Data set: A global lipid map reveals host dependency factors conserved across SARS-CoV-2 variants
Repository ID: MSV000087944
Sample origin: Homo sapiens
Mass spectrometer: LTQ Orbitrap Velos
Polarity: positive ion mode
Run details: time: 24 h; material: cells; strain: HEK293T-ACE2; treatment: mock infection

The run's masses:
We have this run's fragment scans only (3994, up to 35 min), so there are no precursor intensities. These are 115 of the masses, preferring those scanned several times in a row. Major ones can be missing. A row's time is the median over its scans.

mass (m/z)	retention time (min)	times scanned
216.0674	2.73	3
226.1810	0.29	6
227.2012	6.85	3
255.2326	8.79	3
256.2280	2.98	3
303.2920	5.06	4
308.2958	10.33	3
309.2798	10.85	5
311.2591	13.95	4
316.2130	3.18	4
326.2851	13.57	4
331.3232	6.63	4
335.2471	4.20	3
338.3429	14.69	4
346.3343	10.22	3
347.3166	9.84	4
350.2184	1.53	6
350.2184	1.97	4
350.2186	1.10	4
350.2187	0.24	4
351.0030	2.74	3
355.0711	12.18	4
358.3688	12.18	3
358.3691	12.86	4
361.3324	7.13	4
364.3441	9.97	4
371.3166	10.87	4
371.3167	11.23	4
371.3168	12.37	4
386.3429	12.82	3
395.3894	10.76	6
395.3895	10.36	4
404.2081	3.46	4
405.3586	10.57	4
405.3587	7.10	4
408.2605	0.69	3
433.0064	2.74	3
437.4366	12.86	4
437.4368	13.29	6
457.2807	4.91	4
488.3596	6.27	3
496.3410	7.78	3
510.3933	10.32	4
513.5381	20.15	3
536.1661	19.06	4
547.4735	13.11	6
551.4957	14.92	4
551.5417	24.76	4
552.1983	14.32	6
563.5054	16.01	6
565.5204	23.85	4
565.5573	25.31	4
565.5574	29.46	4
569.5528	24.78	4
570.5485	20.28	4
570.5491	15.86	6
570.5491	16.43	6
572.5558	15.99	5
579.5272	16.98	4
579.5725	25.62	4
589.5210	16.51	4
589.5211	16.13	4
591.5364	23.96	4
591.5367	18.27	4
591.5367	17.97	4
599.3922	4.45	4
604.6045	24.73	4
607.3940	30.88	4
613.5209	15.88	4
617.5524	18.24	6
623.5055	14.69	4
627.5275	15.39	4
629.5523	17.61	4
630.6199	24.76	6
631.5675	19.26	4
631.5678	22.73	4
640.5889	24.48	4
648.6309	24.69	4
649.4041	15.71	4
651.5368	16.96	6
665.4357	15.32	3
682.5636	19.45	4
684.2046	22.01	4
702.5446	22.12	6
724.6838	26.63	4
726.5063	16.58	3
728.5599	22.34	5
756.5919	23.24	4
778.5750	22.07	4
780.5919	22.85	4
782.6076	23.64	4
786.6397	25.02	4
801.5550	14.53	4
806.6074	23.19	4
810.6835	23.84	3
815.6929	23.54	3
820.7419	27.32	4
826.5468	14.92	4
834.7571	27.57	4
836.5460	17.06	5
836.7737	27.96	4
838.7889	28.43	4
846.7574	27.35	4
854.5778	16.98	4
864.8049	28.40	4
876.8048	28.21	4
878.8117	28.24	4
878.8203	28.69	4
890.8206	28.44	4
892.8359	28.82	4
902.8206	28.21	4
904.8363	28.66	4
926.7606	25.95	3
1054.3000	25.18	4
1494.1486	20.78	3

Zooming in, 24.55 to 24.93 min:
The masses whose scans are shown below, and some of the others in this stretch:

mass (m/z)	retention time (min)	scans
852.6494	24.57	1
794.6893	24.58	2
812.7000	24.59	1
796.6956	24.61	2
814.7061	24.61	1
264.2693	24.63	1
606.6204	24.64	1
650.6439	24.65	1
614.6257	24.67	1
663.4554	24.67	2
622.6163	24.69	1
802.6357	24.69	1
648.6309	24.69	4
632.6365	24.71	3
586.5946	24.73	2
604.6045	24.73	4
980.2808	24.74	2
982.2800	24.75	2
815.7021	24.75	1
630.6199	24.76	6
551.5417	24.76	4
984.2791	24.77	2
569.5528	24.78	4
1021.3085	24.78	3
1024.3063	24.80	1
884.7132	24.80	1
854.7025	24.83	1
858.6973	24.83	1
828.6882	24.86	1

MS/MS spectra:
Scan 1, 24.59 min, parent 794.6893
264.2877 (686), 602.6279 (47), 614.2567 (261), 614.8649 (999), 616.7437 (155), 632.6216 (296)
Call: Composition C48H92NO7+; not identified further. A better scan would help confirm this. Some main peaks are unassigned, so the spectrum may be mixed.

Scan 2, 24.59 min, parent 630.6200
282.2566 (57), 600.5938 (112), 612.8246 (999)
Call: Reads as inorganic or metal-containing ion. A better scan would help confirm this. (p = 0.78)

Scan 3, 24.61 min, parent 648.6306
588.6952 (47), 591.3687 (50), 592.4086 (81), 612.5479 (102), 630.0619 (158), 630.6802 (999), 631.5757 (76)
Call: Composition C42H82NO3+; not identified further. A better scan would help confirm this. Some main peaks are unassigned, so the spectrum may be mixed.

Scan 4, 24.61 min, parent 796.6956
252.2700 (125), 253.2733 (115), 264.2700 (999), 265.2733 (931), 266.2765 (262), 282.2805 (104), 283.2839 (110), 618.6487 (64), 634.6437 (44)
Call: Composition C48H92NO7+; not identified further. The selected precursor is its M+2 isotope peak.

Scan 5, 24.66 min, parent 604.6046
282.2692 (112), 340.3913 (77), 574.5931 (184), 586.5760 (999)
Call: Composition C40H78NO2+; not identified further. A better scan would help confirm this. Some main peaks are unassigned, so the spectrum may be mixed.

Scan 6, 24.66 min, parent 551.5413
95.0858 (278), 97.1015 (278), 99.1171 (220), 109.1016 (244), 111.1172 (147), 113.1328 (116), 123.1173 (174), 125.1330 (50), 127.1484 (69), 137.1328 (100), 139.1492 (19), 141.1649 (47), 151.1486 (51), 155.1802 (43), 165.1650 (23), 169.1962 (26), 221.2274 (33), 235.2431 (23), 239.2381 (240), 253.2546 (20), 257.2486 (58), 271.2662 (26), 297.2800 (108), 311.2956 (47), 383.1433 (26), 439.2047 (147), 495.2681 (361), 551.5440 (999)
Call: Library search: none. No confident formula. Small ions: 169.1962 C12H25+, 165.1650 C12H21+, 155.1802 C11H23+, 151.1486 C11H19+, 141.1649 C10H21+, 139.1492 C10H19+, 137.1328 C10H17+, 127.1484 C9H19+, 125.1330 C9H17+, 123.1173 C9H15+, 113.1328 C8H17+, 111.1172 C8H15+, 109.1016 C8H13+, 99.1171 C7H15+, 97.1015 C7H13+, 95.0858 C7H11+.

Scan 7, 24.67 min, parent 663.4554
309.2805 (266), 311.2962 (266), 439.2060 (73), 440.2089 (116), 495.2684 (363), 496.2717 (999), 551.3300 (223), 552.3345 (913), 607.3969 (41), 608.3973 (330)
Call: [M+H]+ of C42H63O4P, probably Tris(2,4-di-tert-butylphenyl)phosphate, CC(C)(C)c1ccc(OP(=O)(Oc2ccc(C(C)(C)C)cc2C(C)(C)C)Oc2ccc(C(C)(C)C)cc2C(C)(C)C)c(C(C)(C)C)c1.

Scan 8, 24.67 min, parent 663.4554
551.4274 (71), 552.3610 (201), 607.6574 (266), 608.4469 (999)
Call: Composition C42H64O4P+; not identified further. A better scan would help confirm this. Some main peaks are unassigned, so the spectrum may be mixed.

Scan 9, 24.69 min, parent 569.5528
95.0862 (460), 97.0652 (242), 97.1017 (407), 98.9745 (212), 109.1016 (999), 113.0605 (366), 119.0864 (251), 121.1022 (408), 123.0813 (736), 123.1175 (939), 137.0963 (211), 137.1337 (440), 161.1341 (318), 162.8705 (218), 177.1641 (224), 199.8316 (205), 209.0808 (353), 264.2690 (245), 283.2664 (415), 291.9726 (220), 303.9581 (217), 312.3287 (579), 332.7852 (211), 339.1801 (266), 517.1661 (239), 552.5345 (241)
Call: Tentative composition C36H73O4+. (p = 0.73).
Fragment ions: 95.0862 C7H11+ | 97.0652 C6H9O+ | 97.1017 C7H13+ | 109.1016 C8H13+ | 113.0605 C6H9O2+ | 119.0864 C9H11+ | 121.1022 C9H13+ | 123.0813 C8H11O+ | 123.1175 C9H15+ | 137.0963 C9H13O+ | 137.1337 C10H17+ | 161.1341 C12H17+ | 177.1641 C13H21+

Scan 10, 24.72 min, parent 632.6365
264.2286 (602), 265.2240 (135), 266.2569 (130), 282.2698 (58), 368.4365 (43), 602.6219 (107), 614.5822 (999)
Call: Composition C42H82NO2+; not identified further. A better scan would help confirm this. Some main peaks are unassigned, so the spectrum may be mixed.

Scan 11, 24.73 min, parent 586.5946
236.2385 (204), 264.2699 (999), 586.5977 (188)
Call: C40H76NO+; most likely C40H79NO3 as [M+H-2H2O]+. No structure assigned. (p = 0.86).
Fragment ions: 236.2385 C16H30N+ | 264.2699 C18H34N+ | 586.5977 precursor

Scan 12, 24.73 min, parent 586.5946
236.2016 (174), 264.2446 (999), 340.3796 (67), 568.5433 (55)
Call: Tentative composition C40H76NO+. A better scan would help confirm this.

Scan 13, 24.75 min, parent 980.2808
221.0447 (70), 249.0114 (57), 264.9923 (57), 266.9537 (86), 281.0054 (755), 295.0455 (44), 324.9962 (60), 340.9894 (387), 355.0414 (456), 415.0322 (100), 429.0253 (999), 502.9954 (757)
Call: Reads as siloxane background ion. A better scan would help confirm this. (p = 0.93)

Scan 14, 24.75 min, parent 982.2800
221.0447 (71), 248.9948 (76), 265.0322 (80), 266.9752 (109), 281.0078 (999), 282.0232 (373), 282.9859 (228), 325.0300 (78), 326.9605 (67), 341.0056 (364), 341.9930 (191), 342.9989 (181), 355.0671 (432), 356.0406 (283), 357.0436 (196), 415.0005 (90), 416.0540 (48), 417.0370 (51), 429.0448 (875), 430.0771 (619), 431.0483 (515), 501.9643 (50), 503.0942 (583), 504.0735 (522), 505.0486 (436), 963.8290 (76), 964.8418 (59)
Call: Reads as siloxane background ion. A better scan would help confirm this. (p = 0.93)

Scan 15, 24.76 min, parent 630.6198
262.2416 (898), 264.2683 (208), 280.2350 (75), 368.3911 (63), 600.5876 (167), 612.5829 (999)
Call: Tentative composition C42H80NO2+. A better scan would help confirm this.

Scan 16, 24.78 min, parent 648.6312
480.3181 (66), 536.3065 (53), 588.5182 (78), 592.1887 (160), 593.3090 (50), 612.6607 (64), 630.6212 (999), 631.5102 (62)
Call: Likely the lipid Cer 42:2;O2 (C42H81NO3, [M+H]+). (p = 0.75).
Fragment ions: 630.6212 C42H80NO2+

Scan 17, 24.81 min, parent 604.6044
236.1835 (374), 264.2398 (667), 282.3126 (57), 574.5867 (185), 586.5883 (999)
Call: Appears at about the same time as scan 11, and together they fit one molecule, C40H79NO3, as [M+H-2H2O]+ there and [M+H-H2O]+ here. The ion is then C40H78NO2+.

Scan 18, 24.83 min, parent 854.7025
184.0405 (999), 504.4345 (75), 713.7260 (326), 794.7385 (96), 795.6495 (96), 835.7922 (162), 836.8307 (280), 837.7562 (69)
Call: Tentatively the lipid PC 42:1 (C50H98NO8P, [M+H-H2O]+). (p = 0.51).
Fragment ions: 184.0405 C11H6NO2+

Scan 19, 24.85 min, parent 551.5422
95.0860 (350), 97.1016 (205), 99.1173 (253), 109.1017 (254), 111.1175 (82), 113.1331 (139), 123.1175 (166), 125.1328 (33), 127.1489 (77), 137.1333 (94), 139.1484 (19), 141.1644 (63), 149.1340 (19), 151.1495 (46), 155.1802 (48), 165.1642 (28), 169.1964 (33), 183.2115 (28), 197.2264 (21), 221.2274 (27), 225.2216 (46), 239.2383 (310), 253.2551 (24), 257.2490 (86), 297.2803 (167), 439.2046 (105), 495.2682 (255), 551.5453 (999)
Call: Tentative composition C36H71O3+. This ion alone may not settle the call. (p = 0.73).
Fragment ions: 95.0860 C7H11+ | 97.1016 C7H13+ | 99.1173 C7H15+ | 109.1017 C8H13+ | 111.1175 C8H15+ | 113.1331 C8H17+ | 123.1175 C9H15+ | 125.1328 C9H17+ | 127.1489 C9H19+ | 137.1333 C10H17+ | 139.1484 C10H19+ | 141.1644 C10H21+ | 149.1340 C11H17+ | 151.1495 C11H19+ | 155.1802 C11H23+ | 165.1642 C12H21+ | 169.1964 C12H25+ | 183.2115 C13H27+ | 197.2264 C14H29+ | 221.2274 C16H29+ | 225.2216 C15H29O+ | 239.2383 C16H31O+ | 257.2490 C16H33O2+ | 297.2803 C19H37O2+ | 551.5453 precursor

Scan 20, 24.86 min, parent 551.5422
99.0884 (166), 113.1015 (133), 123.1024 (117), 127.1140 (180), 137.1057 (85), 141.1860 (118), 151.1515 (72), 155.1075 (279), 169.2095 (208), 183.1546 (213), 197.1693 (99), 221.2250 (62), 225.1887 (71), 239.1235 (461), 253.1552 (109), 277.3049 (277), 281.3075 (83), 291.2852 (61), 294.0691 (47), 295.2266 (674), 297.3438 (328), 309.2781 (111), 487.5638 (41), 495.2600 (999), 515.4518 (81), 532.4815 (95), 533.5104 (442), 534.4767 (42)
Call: Tentative composition C36H71O3+. This ion alone may not settle the call. Some main peaks are unassigned, so the spectrum may be mixed.

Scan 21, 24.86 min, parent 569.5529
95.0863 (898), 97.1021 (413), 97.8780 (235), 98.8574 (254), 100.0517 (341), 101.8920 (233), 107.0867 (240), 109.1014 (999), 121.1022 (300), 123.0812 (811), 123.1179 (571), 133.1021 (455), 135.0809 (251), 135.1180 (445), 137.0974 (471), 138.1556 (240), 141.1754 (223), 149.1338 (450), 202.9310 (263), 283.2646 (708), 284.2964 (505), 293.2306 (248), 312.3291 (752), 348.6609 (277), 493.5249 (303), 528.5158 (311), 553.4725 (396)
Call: Tentative composition C36H73O4+. (p = 0.59).
Fragment ions: 95.0863 C7H11+ | 97.1021 C7H13+ | 107.0867 C8H11+ | 109.1014 C8H13+ | 121.1022 C9H13+ | 123.0812 C8H11O+ | 123.1179 C9H15+ | 133.1021 C10H13+ | 135.0809 C9H11O+ | 135.1180 C10H15+ | 137.0974 C9H13O+ | 149.1338 C11H17+ | 283.2646 C18H35O2+

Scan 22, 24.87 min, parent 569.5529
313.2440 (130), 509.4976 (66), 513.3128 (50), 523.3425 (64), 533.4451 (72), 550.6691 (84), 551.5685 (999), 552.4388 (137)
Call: Tentative composition C36H73O4+. A better scan would help confirm this. Some main peaks are unassigned, so the spectrum may be mixed.

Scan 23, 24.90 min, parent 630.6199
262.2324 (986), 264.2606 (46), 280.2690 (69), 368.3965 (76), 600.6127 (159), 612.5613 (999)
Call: Comes out with scan 16, and together they fit one molecule, C42H81NO3, as [M+H]+ there and [M+H-H2O]+ here. The ion is then C42H80NO2+.

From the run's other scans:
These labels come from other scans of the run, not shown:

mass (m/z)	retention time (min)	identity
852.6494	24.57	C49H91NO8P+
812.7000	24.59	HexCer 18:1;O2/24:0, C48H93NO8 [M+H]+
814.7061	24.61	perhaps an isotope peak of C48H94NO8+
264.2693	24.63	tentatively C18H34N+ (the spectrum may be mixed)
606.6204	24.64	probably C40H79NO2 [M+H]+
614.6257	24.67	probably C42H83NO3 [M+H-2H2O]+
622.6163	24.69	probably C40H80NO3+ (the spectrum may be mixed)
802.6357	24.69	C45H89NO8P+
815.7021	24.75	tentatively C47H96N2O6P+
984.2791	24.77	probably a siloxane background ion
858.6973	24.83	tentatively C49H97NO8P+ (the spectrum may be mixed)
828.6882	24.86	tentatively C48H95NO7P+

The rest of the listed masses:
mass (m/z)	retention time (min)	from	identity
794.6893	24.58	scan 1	probably C48H92NO7+ (the spectrum may be mixed)
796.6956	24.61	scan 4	perhaps an isotope peak of C48H92NO7+
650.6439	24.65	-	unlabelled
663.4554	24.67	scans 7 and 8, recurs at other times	likely Tris(2,4-di-tert-butylphenyl)phosphate, C42H63O4P [M+H]+, usually a lab contaminant (perhaps background, or a peak's tail)
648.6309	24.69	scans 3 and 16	likely Cer 42:2;O2, C42H81NO3 [M+H]+
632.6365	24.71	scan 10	probably C42H82NO2+ (the spectrum may be mixed)
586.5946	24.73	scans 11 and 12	probably C40H79NO3 [M+H-2H2O]+
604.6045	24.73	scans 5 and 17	probably C40H78NO2+ (the spectrum may be mixed)
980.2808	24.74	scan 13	probably a siloxane background ion
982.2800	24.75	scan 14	probably a siloxane background ion
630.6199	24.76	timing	probably [M+H-H2O]+ of the molecule that gives 648.6309 (likely Cer 42:2;O2)
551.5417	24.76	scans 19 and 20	tentatively C36H71O3+
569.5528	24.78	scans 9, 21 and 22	tentatively C36H73O4+
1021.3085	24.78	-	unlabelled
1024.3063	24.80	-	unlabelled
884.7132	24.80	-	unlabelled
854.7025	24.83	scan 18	tentatively PC 42:1, C50H98NO8P [M+H-H2O]+

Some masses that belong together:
- At 24.69 min, 2 masses probably come from one molecule, likely Cer 42:2;O2 (C42H81NO3): 648.6309 [M+H]+ and 630.6199 [M+H-H2O]+.